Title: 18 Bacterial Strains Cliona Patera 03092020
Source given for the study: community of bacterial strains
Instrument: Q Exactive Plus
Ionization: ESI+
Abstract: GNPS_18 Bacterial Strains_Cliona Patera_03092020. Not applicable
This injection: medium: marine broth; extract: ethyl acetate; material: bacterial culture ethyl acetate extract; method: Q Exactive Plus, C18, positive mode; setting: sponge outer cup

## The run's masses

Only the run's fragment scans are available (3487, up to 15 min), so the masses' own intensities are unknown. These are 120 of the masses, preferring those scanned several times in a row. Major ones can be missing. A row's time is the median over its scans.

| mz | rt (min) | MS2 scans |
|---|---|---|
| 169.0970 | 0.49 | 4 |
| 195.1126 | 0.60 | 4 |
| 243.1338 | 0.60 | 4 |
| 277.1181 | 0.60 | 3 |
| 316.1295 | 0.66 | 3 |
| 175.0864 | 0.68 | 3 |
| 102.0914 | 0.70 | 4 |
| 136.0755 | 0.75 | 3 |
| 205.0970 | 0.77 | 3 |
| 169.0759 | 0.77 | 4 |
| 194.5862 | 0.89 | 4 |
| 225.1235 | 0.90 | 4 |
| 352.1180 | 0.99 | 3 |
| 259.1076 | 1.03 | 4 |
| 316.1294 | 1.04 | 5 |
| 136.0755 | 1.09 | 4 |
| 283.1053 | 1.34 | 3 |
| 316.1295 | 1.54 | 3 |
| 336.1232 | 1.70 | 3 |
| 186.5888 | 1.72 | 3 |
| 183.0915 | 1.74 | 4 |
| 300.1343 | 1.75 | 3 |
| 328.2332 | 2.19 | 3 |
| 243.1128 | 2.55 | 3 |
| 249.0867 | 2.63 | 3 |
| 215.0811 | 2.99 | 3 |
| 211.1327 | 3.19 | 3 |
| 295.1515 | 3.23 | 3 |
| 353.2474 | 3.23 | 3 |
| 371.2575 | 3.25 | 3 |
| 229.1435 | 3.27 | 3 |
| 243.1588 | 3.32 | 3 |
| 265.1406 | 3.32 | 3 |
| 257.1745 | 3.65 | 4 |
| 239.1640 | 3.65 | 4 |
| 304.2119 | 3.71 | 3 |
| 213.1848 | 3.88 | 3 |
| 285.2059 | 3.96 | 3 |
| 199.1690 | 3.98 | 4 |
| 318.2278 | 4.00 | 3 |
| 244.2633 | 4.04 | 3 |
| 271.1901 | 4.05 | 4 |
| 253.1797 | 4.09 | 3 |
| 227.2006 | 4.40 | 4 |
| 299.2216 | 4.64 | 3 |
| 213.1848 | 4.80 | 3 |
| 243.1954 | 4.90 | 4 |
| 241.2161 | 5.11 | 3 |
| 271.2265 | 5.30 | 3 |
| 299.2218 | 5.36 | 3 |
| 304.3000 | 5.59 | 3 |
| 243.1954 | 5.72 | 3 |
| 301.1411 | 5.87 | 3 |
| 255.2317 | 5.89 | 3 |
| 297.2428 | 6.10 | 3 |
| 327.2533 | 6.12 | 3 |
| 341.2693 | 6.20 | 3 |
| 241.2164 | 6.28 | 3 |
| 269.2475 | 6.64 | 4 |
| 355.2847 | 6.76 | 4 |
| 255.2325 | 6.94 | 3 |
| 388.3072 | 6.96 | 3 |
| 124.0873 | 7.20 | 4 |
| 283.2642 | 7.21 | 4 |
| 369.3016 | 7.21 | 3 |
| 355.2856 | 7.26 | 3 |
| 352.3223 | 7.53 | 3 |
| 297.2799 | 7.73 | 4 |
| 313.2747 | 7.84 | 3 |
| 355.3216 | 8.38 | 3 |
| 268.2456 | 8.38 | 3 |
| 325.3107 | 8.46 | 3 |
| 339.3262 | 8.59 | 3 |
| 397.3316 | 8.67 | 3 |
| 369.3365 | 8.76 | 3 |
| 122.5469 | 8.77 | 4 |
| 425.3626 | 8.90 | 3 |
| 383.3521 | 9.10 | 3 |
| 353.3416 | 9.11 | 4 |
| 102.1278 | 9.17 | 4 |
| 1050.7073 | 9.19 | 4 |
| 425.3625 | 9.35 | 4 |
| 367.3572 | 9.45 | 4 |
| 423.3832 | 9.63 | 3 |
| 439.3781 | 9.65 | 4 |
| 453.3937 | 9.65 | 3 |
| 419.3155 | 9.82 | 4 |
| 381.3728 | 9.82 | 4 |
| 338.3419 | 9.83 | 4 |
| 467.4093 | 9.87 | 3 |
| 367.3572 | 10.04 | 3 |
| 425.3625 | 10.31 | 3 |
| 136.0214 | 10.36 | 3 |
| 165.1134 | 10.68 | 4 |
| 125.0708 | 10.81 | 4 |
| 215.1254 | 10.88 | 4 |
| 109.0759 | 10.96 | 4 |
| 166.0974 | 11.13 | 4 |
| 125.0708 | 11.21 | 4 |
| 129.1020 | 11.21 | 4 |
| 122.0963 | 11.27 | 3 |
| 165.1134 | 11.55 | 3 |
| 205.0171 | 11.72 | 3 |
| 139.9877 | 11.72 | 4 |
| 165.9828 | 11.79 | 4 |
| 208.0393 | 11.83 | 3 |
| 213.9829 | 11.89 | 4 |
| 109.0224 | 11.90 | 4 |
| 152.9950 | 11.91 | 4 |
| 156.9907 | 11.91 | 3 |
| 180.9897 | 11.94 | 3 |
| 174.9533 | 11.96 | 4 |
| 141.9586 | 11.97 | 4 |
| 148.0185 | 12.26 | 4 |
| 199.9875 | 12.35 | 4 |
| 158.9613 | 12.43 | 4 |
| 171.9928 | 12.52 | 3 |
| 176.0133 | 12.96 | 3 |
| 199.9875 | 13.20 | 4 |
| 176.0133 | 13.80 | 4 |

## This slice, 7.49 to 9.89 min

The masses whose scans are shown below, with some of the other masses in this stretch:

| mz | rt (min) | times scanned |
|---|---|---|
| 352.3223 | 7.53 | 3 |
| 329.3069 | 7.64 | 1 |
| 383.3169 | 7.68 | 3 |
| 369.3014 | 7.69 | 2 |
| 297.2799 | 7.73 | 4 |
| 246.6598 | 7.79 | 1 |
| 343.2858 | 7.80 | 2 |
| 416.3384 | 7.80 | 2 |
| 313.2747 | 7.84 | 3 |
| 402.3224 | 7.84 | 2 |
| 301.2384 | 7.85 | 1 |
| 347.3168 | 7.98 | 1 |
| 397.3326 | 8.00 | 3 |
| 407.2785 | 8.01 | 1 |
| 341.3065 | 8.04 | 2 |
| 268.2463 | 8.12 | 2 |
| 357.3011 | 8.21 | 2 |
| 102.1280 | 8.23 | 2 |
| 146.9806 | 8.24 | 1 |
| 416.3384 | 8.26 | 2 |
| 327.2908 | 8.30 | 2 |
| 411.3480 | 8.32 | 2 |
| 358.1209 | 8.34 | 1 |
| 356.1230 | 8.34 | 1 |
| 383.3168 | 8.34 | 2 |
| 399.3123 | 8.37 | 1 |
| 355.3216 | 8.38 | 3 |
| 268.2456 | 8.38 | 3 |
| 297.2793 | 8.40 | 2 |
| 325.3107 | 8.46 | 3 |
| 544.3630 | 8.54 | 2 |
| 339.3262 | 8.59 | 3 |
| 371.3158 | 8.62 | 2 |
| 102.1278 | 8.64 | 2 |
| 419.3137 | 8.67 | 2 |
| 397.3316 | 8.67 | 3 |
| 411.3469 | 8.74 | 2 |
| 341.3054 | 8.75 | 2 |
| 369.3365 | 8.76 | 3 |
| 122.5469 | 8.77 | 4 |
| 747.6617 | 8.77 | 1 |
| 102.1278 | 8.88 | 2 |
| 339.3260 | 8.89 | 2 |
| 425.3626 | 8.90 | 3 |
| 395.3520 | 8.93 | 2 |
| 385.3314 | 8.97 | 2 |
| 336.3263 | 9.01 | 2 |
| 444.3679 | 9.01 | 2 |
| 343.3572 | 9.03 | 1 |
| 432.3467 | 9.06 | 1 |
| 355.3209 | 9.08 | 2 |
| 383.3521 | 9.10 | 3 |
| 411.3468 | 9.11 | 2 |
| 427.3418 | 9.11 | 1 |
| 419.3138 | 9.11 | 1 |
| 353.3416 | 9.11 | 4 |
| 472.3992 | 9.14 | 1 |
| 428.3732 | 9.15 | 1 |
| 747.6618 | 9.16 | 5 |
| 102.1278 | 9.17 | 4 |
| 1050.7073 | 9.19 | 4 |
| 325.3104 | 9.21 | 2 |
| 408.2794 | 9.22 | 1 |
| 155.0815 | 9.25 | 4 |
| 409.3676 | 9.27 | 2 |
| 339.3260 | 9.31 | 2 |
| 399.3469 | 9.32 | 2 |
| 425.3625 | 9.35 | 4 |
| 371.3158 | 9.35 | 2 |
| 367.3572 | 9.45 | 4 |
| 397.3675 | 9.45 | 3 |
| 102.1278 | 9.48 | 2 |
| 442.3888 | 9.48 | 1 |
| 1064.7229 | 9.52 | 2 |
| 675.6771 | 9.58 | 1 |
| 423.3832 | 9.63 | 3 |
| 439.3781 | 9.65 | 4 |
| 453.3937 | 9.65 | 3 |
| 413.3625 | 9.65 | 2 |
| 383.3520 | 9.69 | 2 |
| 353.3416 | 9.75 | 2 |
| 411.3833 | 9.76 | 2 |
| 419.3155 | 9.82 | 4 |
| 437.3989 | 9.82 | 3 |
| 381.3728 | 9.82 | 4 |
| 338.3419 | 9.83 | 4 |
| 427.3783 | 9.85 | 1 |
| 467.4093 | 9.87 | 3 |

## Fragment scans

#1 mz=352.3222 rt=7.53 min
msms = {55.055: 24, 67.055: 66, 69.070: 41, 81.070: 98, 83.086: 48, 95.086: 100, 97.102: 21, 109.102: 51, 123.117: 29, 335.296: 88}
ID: A weak lead: FA 22:3, C22H38O2, [M+NH4]+.
Assigned peaks: 55.055 C4H7+ | 67.055 C5H7+ | 69.070 C5H9+ | 81.070 C6H9+ | 83.086 C6H11+ | 95.086 C7H11+ | 97.102 C7H13+ | 109.102 C8H13+ | 123.117 C9H15+ | 335.296 C22H39O2+

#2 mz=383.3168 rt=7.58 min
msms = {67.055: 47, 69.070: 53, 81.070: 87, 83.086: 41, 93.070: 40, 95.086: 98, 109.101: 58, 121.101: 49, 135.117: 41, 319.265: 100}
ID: Ion C23H43O4+, likely [M+H]+ of C23H42O4; structure open. Likely class: Fatty Acyls.
Chance of each structure for C23H42O4 [M+H]+: 0.16 dimethyl henicos-10-enedioate, COC(=O)CCCCCCCCC=CCCCCCCCCCC(=O)OC | 0.84 none of these
Assigned peaks: 67.055 C5H7+ | 69.070 C5H9+ | 81.070 C6H9+ | 83.086 C6H11+ | 93.070 C7H9+ | 95.086 C7H11+ | 109.101 C8H13+ | 121.101 C9H13+ | 135.117 C10H15+

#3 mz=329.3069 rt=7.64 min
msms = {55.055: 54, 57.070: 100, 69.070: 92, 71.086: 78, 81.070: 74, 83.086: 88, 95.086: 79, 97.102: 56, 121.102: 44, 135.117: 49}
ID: Small ions: 121.102 C9H13+, 97.102 C7H13+, 95.086 C7H11+, 83.086 C6H11+, 81.070 C6H9+, 71.086 C5H11+, 69.070 C5H9+, 57.070 C4H9+, 55.055 C4H7+.

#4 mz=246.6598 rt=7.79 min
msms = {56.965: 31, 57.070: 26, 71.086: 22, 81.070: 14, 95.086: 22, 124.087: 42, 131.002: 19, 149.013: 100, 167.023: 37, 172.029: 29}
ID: No confident match or formula.

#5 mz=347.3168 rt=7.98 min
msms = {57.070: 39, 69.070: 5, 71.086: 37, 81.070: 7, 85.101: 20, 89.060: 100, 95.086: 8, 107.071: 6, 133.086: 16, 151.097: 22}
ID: [M+H]+ of C20H42O4; a weak lead is 2-[2-(2-tetradecoxyethoxy)ethoxy]ethanol, CCCCCCCCCCCCCCOCCOCCOCCO or something close to it. Likely class: Organooxygen compounds.
Assigned peaks: 57.070 C4H9+ | 69.070 C5H9+ | 71.086 C5H11+ | 81.070 C6H9+ | 85.101 C6H13+ | 95.086 C7H11+ | 107.071 C4H11O3+ | 151.097 C6H15O4+

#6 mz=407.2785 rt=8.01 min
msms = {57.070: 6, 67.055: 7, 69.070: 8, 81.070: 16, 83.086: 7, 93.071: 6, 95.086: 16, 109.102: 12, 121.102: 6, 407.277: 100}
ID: Small ions: 121.102 C9H13+, 109.102 C8H13+, 93.071 C7H9+, 83.086 C6H11+, 81.070 C6H9+, 69.070 C5H9+, 67.055 C5H7+, 57.070 C4H9+.

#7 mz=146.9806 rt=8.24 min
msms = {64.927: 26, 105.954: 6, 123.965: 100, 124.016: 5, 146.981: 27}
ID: Likely magnesium adduct ion: MgC2H4N2O2Cl+.

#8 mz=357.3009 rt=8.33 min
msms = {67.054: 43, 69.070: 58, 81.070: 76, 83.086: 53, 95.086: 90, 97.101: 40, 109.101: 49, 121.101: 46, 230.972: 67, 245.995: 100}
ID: Best ion formula, uncertain: C21H41O4+. Likely class: Glycerolipids. This scan alone may not settle the call.
Assigned peaks: 67.054 C5H7+ | 69.070 C5H9+ | 81.070 C6H9+ | 83.086 C6H11+ | 95.086 C7H11+ | 97.101 C7H13+ | 109.101 C8H13+ | 121.101 C9H13+

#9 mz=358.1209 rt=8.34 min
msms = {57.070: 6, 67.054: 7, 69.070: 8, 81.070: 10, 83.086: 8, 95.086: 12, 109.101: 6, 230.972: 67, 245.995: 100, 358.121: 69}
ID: Small ions: 109.101 C8H13+, 95.086 C7H11+, 83.086 C6H11+, 81.070 C6H9+, 69.070 C5H9+, 67.054 C5H7+, 57.070 C4H9+. Tentative formulas, best first: C20H21ClNO3+, score 0.09.

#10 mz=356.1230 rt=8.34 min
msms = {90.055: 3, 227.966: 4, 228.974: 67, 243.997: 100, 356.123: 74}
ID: Tentatively 2-ethylhexyl 3-bromo-4-(dimethylamino)benzoate, CCCCC(CC)COC(=O)c1ccc(N(C)C)c(Br)c1 (C17H26BrNO2, [M+H]+).
Chance of each structure for C17H26BrNO2 [M+H]+: 0.59 2-ethylhexyl 3-bromo-4-(dimethylamino)benzoate, CCCCC(CC)COC(=O)c1ccc(N(C)C)c(Br)c1 | 0.41 none of these
Assigned peaks: 228.974 C8H8BrNO2+• | 243.997 C9H11BrNO2+ | 356.123 precursor

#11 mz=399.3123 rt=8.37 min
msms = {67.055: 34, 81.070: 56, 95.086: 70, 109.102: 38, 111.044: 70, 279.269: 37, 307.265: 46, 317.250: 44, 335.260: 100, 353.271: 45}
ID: Ion C23H43O5+, likely [M+H]+ of C23H42O5; structure open.
Chance of each structure for C23H42O5 [M+H]+: 0.43 CCCCCCCCCCCCCCCC1(OC)C=CC(CC(=O)OC)OO1 | 0.57 none of these
Assigned peaks: 67.055 C5H7+ | 81.070 C6H9+ | 95.086 C7H11+ | 109.102 C8H13+ | 111.044 C6H7O2+

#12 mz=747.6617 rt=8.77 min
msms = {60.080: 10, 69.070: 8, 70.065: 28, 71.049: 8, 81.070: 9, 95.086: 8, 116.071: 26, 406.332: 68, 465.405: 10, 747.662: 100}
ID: Small ions: 116.071 C5H10NO2+, 95.086 C7H11+, 81.070 C6H9+, 71.049 C4H7O+, 70.065 C4H8N+, 69.070 C5H9+, 60.080 C3H10N+. Commonly read as 70.065 (proline immonium), though other structures fit. Tentative formulas, best first: C46H87N2O5+, score 0.46.

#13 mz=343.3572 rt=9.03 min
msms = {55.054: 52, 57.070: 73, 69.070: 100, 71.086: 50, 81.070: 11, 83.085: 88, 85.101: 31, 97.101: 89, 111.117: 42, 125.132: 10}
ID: Ion C22H47O2+, likely [M+H]+ of C22H46O2; structure open. Likely class: Fatty Acyls.
Chance of each structure for C22H46O2 [M+H]+: 0.06 1,22-Docosanediol, OCCCCCCCCCCCCCCCCCCCCCCO | 0.05 docosane-1,13-diol, CCCCCCCCCC(O)CCCCCCCCCCCCO | 0.03 CC(O)CCCCCCCCCCCCCCCCCCCCO (in silico) | 0.03 CCCCCCCCCCC(O)CCCCCCCCCCCO (in silico) | 0.83 none of these
Assigned peaks: 55.054 C4H7+ | 57.070 C4H9+ | 69.070 C5H9+ | 71.086 C5H11+ | 81.070 C6H9+ | 83.085 C6H11+ | 85.101 C6H13+ | 97.101 C7H13+ | 111.117 C8H15+ | 125.132 C9H17+

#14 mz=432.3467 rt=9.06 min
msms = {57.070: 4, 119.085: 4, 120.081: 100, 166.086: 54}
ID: [M+H]+ of C27H45NO3; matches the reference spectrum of C(=O)(O)C(Cc1ccccc1)NC(=O)CCCCCCCCCCCCCCCCC. Chain, branch and double-bond positions are not determined.
Assigned peaks: 120.081 C8H10N+ | 166.086 C9H12NO2+

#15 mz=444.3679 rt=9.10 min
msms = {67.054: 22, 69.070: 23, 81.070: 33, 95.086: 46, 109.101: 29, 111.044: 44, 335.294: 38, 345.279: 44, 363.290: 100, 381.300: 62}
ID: Ion C25H50NO5+, likely [M+NH4]+ of C25H46O5; structure open.
Assigned peaks: 67.054 C5H7+ | 69.070 C5H9+ | 81.070 C6H9+ | 95.086 C7H11+ | 109.101 C8H13+ | 111.044 C6H7O2+ | 335.294 C22H39O2+ | 345.279 C23H37O2+ | 363.290 C23H39O3+ | 381.300 C23H41O4+

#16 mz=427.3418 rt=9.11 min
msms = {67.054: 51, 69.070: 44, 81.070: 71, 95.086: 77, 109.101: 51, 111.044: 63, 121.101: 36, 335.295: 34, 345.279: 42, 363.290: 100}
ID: Ion C25H47O5+, likely [M+H]+ of C25H46O5; structure open.
Assigned peaks: 67.054 C5H7+ | 69.070 C5H9+ | 81.070 C6H9+ | 95.086 C7H11+ | 109.101 C8H13+ | 111.044 C6H7O2+ | 121.101 C9H13+ | 335.295 C22H39O2+ | 345.279 C23H37O2+ | 363.290 C23H39O3+

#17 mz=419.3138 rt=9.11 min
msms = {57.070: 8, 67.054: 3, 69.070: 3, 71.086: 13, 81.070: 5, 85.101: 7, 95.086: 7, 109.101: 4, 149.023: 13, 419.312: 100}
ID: Ion C24H44NaO4+, likely [M+Na]+ of C24H44O4; structure open.
Chance of each structure for C24H44O4 [M+Na]+: 0.06 [(E)-20-acetyloxyicos-11-enyl] acetate, CC(=O)OCCCCCCCCC=CCCCCCCCCCCOC(C)=O | 0.04 dimethyl 2-octadec-1-enylbutanedioate, CCCCCCCCCCCCCCCCC=CC(CC(=O)OC)C(=O)OC | 0.90 none of these
Assigned peaks: 57.070 C4H9+ | 67.054 C5H7+ | 69.070 C5H9+ | 71.086 C5H11+ | 81.070 C6H9+ | 85.101 C6H13+ | 95.086 C7H11+ | 109.101 C8H13+ | 419.312 precursor

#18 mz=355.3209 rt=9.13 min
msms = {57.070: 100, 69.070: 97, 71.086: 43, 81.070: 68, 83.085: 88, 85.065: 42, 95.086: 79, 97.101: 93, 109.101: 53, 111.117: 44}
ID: Composition C22H43O3+; not identified further.
Assigned peaks: 57.070 C4H9+ | 69.070 C5H9+ | 71.086 C5H11+ | 81.070 C6H9+ | 83.085 C6H11+ | 85.065 C5H9O+ | 95.086 C7H11+ | 97.101 C7H13+ | 109.101 C8H13+ | 111.117 C8H15+

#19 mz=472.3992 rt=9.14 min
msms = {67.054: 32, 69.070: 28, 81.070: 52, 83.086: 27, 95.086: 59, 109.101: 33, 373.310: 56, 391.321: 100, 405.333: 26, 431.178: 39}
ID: Ion C27H54NO5+, likely [M+NH4]+ of C27H50O5; structure open.
Assigned peaks: 67.054 C5H7+ | 69.070 C5H9+ | 81.070 C6H9+ | 83.086 C6H11+ | 95.086 C7H11+ | 109.101 C8H13+ | 373.310 C25H41O2+ | 391.321 C25H43O3+

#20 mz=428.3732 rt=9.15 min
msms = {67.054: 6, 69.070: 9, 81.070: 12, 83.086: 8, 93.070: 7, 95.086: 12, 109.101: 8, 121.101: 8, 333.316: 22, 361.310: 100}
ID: Composition C25H50NO4+; not identified further.
Assigned peaks: 67.054 C5H7+ | 69.070 C5H9+ | 81.070 C6H9+ | 83.086 C6H11+ | 93.070 C7H9+ | 95.086 C7H11+ | 109.101 C8H13+ | 121.101 C9H13+ | 333.316 C23H41O+ | 361.310 C24H41O2+

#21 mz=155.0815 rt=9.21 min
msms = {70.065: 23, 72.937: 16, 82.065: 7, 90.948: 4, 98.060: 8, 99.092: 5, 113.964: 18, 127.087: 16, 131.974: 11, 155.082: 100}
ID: Composition C7H11N2O2+; not identified further. Possibly formed in the source.
Assigned peaks: 70.065 C4H8N+ | 82.065 C5H8N+ | 98.060 C5H8NO+ | 99.092 C5H11N2+ | 127.087 C6H11N2O+ | 155.082 precursor

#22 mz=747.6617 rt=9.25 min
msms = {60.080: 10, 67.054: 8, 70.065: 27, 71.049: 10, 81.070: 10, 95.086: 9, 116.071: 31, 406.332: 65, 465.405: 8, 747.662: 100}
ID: Small ions: 116.071 C5H10NO2+, 95.086 C7H11+, 81.070 C6H9+, 71.049 C4H7O+, 70.065 C4H8N+, 67.054 C5H7+, 60.080 C3H10N+. Commonly read as 70.065 (proline immonium), though other structures fit. Tentative formulas, best first: C46H87N2O5+, score 0.45.

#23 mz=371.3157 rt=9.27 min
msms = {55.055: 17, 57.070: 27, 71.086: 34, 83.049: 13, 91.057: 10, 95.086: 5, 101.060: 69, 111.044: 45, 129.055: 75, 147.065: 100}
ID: [M+H]+ of C22H42O4. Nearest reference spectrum Di(2-ethylhexyl) adipate, CCCCC(CC)COC(=O)CCCCC(=O)OCC(CC)CCCC; the fit is partial, so an isomer is as likely.
Assigned peaks: 55.055 C4H7+ | 57.070 C4H9+ | 71.086 C5H11+ | 83.049 C5H7O+ | 101.060 C5H9O2+ | 111.044 C6H7O2+ | 129.055 C6H9O3+ | 147.065 C6H11O4+

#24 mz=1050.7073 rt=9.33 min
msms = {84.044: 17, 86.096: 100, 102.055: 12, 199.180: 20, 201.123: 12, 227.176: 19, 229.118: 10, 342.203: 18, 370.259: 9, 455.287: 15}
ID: Ion C54H96N7O13+, likely [M+H]+ of C54H95N7O13; structure open. Likely class: Peptidomimetics.
Chance of each structure for C54H95N7O13 [M+H]+: 0.19 CC(C)CCCCCCCCCC1CC(=O)NC(CCC(=O)O)C(=O)NC(CC(C)C)C(=O)NC(CC(C)C)C(=O)NC(CC(C)C)C(=O)NC(CC(=O)O)C(=O)NC(CC(C)C)C(=O)NC(CC(C)C)C(=O)O1 (in silico) | 0.03 [Ile4,7]Surfactin, CCCCCCCCCCCCC1CC(=O)NC(CCC(=O)O)C(=O)NC(CC(C)C)C(=O)NC(CC(C)C)C(=O)NC(C(C)CC)C(=O)NC(CC(=O)O)C(=O)NC(CC(C)C)C(=O)NC(C(C)CC)C(=O)O1 | 0.78 none of these
Assigned peaks: 84.044 C4H6NO+ | 86.096 C5H12N+ | 102.055 C4H8NO2+ | 199.180 C11H23N2O+ | 201.123 C9H17N2O3+ | 227.176 C12H23N2O2+ | 229.118 C10H17N2O4+ | 370.259 C20H36NO5+ | 455.287 C22H39N4O6+

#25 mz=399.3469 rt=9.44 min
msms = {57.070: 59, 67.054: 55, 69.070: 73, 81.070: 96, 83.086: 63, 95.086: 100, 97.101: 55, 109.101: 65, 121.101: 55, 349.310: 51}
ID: Ion C24H47O4+, likely [M+H]+ of C24H46O4; structure open.
Chance of each structure for C24H46O4 [M+H]+: 0.07 Dilauroyl peroxide, CCCCCCCCCCCC(=O)OOC(=O)CCCCCCCCCCC | 0.04 CCCCCCCCCCCCCCCCC(C)(O)CC1(C)OC(=O)CC1O | 0.89 none of these
Assigned peaks: 57.070 C4H9+ | 67.054 C5H7+ | 69.070 C5H9+ | 81.070 C6H9+ | 83.086 C6H11+ | 95.086 C7H11+ | 97.101 C7H13+ | 109.101 C8H13+ | 121.101 C9H13+ | 349.310 C23H41O2+

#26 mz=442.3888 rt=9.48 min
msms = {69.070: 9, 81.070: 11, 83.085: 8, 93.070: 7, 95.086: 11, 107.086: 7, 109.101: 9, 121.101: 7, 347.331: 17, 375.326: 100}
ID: Composition C26H52NO4+; not identified further.
Assigned peaks: 69.070 C5H9+ | 81.070 C6H9+ | 83.085 C6H11+ | 93.070 C7H9+ | 95.086 C7H11+ | 107.086 C8H11+ | 109.101 C8H13+ | 121.101 C9H13+ | 347.331 C24H43O+ | 375.326 C25H43O2+

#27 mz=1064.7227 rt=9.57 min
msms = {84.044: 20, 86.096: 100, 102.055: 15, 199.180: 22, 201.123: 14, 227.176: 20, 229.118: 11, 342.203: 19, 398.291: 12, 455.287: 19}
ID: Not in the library, but it fragments like Surfactin D (CC(C)CCCCCCCCCCC1CC(=O)NC(CCC(=O)O)C(=O)NC(CC(C)C)C(=O)NC(CC(C)C)C(=O)NC(C(C)C)C(=O)NC(CC(=O)O)C(=O)NC(CC(C)C)C(=O)NC(CC(C)C)C(=O)O1) offset by +14.0157 = +CH2. 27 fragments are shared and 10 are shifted. So [M+H]+ of C55H97N7O13. Most simply one more CH2 (methylated form or homolog), position undetermined.
Assigned peaks: 84.044 C4H6NO+ | 86.096 C5H12N+ | 102.055 C4H8NO2+ | 199.180 C11H23N2O+ | 201.123 C9H17N2O3+ | 227.176 C12H23N2O2+ | 229.118 C10H17N2O4+

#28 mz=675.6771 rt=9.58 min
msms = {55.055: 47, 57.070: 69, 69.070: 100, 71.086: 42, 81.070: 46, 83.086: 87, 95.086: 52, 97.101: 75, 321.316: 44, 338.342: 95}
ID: Composition C44H87N2O2+; not identified further. Likely class: Fatty Acyls.
Assigned peaks: 55.055 C4H7+ | 57.070 C4H9+ | 69.070 C5H9+ | 71.086 C5H11+ | 81.070 C6H9+ | 83.086 C6H11+ | 95.086 C7H11+ | 97.101 C7H13+ | 321.316 C22H41O+ | 338.342 C22H44NO+

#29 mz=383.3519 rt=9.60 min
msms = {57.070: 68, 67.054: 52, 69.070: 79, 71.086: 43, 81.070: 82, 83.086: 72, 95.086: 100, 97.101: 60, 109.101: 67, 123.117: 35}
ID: Composition C24H47O3+; not identified further. Likely class: Fatty Acyls.
Assigned peaks: 57.070 C4H9+ | 67.054 C5H7+ | 69.070 C5H9+ | 71.086 C5H11+ | 81.070 C6H9+ | 83.086 C6H11+ | 95.086 C7H11+ | 97.101 C7H13+ | 109.101 C8H13+ | 123.117 C9H15+

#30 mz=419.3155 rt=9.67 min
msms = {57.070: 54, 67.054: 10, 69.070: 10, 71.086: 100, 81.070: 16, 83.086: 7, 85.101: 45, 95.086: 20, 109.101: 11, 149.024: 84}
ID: Composition C26H43O4+; not identified further. Likely class: Benzene and substituted derivatives.
Assigned peaks: 57.070 C4H9+ | 67.054 C5H7+ | 69.070 C5H9+ | 71.086 C5H11+ | 81.070 C6H9+ | 83.086 C6H11+ | 85.101 C6H13+ | 95.086 C7H11+ | 109.101 C8H13+ | 149.024 C8H5O3+

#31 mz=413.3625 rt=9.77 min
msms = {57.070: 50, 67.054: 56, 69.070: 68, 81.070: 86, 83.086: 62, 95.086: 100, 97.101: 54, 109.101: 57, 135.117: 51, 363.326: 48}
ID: Composition C25H49O4+; not identified further.
Assigned peaks: 57.070 C4H9+ | 67.054 C5H7+ | 69.070 C5H9+ | 81.070 C6H9+ | 83.086 C6H11+ | 95.086 C7H11+ | 97.101 C7H13+ | 109.101 C8H13+ | 135.117 C10H15+ | 363.326 C24H43O2+

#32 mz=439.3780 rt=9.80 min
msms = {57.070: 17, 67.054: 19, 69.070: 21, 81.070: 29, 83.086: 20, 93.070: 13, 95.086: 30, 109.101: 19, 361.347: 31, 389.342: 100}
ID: Ion C27H51O4+, likely [M+H]+ of C27H50O4; structure open.
Assigned peaks: 57.070 C4H9+ | 67.054 C5H7+ | 69.070 C5H9+ | 81.070 C6H9+ | 83.086 C6H11+ | 93.070 C7H9+ | 95.086 C7H11+ | 109.101 C8H13+ | 361.347 C25H45O+ | 389.342 C26H45O2+

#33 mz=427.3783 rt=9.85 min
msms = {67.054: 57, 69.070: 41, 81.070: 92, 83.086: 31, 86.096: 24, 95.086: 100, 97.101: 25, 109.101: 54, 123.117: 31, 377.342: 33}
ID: Formula C26H50O4 ([M+H]+), rings plus double bonds: 2. No structure assigned.
Assigned peaks: 67.054 C5H7+ | 69.070 C5H9+ | 81.070 C6H9+ | 83.086 C6H11+ | 95.086 C7H11+ | 97.101 C7H13+ | 109.101 C8H13+ | 123.117 C9H15+ | 377.342 C25H45O2+

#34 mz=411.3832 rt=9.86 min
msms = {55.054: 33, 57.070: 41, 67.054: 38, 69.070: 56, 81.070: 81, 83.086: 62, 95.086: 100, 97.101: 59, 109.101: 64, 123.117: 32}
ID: Composition C26H51O3+; not identified further.
Assigned peaks: 55.054 C4H7+ | 57.070 C4H9+ | 67.054 C5H7+ | 69.070 C5H9+ | 81.070 C6H9+ | 83.086 C6H11+ | 95.086 C7H11+ | 97.101 C7H13+ | 109.101 C8H13+ | 123.117 C9H15+

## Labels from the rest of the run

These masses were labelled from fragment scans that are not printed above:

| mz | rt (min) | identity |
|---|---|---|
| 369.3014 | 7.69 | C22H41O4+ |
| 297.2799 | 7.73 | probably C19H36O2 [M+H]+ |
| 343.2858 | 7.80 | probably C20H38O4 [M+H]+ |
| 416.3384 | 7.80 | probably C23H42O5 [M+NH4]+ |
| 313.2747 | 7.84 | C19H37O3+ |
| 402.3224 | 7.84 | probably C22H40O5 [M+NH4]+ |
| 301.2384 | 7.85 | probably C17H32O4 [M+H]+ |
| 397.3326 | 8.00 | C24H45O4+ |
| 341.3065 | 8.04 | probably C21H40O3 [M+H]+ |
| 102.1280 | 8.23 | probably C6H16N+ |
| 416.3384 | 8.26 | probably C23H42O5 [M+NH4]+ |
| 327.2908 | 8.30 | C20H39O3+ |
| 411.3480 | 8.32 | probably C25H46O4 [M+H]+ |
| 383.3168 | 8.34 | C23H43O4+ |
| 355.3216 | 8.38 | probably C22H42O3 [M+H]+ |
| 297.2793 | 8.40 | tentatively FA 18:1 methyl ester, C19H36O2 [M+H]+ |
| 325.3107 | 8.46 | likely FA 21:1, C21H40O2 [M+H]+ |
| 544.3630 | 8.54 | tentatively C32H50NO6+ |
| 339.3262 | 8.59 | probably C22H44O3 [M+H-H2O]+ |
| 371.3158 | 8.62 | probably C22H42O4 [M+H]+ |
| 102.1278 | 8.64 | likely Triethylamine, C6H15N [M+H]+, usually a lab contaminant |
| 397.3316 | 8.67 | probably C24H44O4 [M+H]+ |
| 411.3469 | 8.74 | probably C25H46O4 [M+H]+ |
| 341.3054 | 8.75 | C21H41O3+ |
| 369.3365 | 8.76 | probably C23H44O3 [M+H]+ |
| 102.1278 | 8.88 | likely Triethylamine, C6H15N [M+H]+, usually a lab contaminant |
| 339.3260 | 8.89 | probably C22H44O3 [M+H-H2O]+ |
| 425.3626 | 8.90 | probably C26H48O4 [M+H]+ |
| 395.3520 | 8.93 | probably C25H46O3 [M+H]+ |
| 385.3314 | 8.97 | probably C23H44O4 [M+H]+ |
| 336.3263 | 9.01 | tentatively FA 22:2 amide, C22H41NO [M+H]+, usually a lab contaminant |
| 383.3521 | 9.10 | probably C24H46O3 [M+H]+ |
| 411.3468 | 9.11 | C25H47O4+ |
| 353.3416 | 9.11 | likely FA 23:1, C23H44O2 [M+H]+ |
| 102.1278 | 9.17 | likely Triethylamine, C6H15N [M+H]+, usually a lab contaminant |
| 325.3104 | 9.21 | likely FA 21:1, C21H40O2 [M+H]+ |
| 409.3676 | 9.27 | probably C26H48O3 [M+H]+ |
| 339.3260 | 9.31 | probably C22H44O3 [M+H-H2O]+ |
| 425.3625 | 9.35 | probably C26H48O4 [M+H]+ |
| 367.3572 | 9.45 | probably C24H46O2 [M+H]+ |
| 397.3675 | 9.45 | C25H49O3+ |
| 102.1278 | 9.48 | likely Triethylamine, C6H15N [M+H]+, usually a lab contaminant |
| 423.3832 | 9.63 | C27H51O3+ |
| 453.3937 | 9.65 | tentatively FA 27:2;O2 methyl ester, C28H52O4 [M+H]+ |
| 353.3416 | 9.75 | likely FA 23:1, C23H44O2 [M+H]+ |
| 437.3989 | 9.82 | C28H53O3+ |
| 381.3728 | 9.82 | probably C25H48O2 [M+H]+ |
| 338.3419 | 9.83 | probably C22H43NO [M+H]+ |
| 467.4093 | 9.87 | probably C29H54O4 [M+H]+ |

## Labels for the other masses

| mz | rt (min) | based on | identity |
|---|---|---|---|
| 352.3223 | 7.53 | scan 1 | tentatively FA 22:3, C22H38O2 [M+NH4]+ |
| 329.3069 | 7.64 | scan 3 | unknown |
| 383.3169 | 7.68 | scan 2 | probably C23H42O4 [M+H]+ |
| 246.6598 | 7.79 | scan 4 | unknown |
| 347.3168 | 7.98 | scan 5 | tentatively 2-[2-(2-tetradecoxyethoxy)ethoxy]ethanol or an isomer, C20H42O4 [M+H]+, usually a lab contaminant |
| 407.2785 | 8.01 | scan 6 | unknown |
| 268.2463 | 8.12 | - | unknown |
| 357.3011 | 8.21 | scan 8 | tentatively C21H41O4+ |
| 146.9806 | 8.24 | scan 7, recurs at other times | probably a magnesium adduct ion (perhaps background, or a peak's tail) |
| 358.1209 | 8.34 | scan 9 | unknown |
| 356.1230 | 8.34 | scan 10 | tentatively 2-ethylhexyl 3-bromo-4-(dimethylamino)benzoate, C17H26BrNO2 [M+H]+ |
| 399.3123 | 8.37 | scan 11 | probably C23H42O5 [M+H]+ |
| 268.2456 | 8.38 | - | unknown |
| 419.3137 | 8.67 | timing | probably [M+Na]+ of the molecule that gives 397.3316 (C24H44O4) |
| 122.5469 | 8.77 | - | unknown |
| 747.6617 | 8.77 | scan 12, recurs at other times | unknown (perhaps background, or a peak's tail) |
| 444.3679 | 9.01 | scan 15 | probably C25H46O5 [M+NH4]+ |
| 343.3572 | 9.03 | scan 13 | probably C22H46O2 [M+H]+ |
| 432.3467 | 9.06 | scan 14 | putatively CCCCCCCCCCCCCCCCCC(=O)NC(Cc1ccccc1)C(=O)O or an isomer, C27H45NO3 [M+H]+ |
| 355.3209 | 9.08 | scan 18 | C22H43O3+ |
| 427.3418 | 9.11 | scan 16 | probably C25H46O5 [M+H]+ |
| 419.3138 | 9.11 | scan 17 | probably C24H44O4 [M+Na]+ |
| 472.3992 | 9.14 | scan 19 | probably C27H50O5 [M+NH4]+ |
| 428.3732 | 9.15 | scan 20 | C25H50NO4+ |
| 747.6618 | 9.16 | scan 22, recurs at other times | unknown (perhaps background, or a peak's tail) |
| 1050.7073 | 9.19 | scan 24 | probably C54H95N7O13 [M+H]+ |
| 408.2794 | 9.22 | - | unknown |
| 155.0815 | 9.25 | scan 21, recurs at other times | C7H11N2O2+ (perhaps background, or a peak's tail) |
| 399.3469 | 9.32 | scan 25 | probably C24H46O4 [M+H]+ |
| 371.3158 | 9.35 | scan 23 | tentatively Di(2-ethylhexyl) adipate or an isomer, C22H42O4 [M+H]+, usually a lab contaminant |
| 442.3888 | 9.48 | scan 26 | C26H52NO4+ |
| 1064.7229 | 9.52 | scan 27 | probably C55H97N7O13 [M+H]+ |
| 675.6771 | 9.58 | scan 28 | C44H87N2O2+ |
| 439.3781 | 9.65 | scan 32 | probably C27H50O4 [M+H]+ |
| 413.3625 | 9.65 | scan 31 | C25H49O4+ |
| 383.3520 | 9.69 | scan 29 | C24H47O3+ |
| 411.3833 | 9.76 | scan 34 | C26H51O3+ |
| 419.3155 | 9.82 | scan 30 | C26H43O4+ |
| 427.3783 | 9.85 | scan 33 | probably C26H50O4 [M+H]+ |

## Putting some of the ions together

- At 8.67 min, 2 masses probably come from one molecule, C24H44O4: 397.3316 [M+H]+ and 419.3137 [M+Na]+.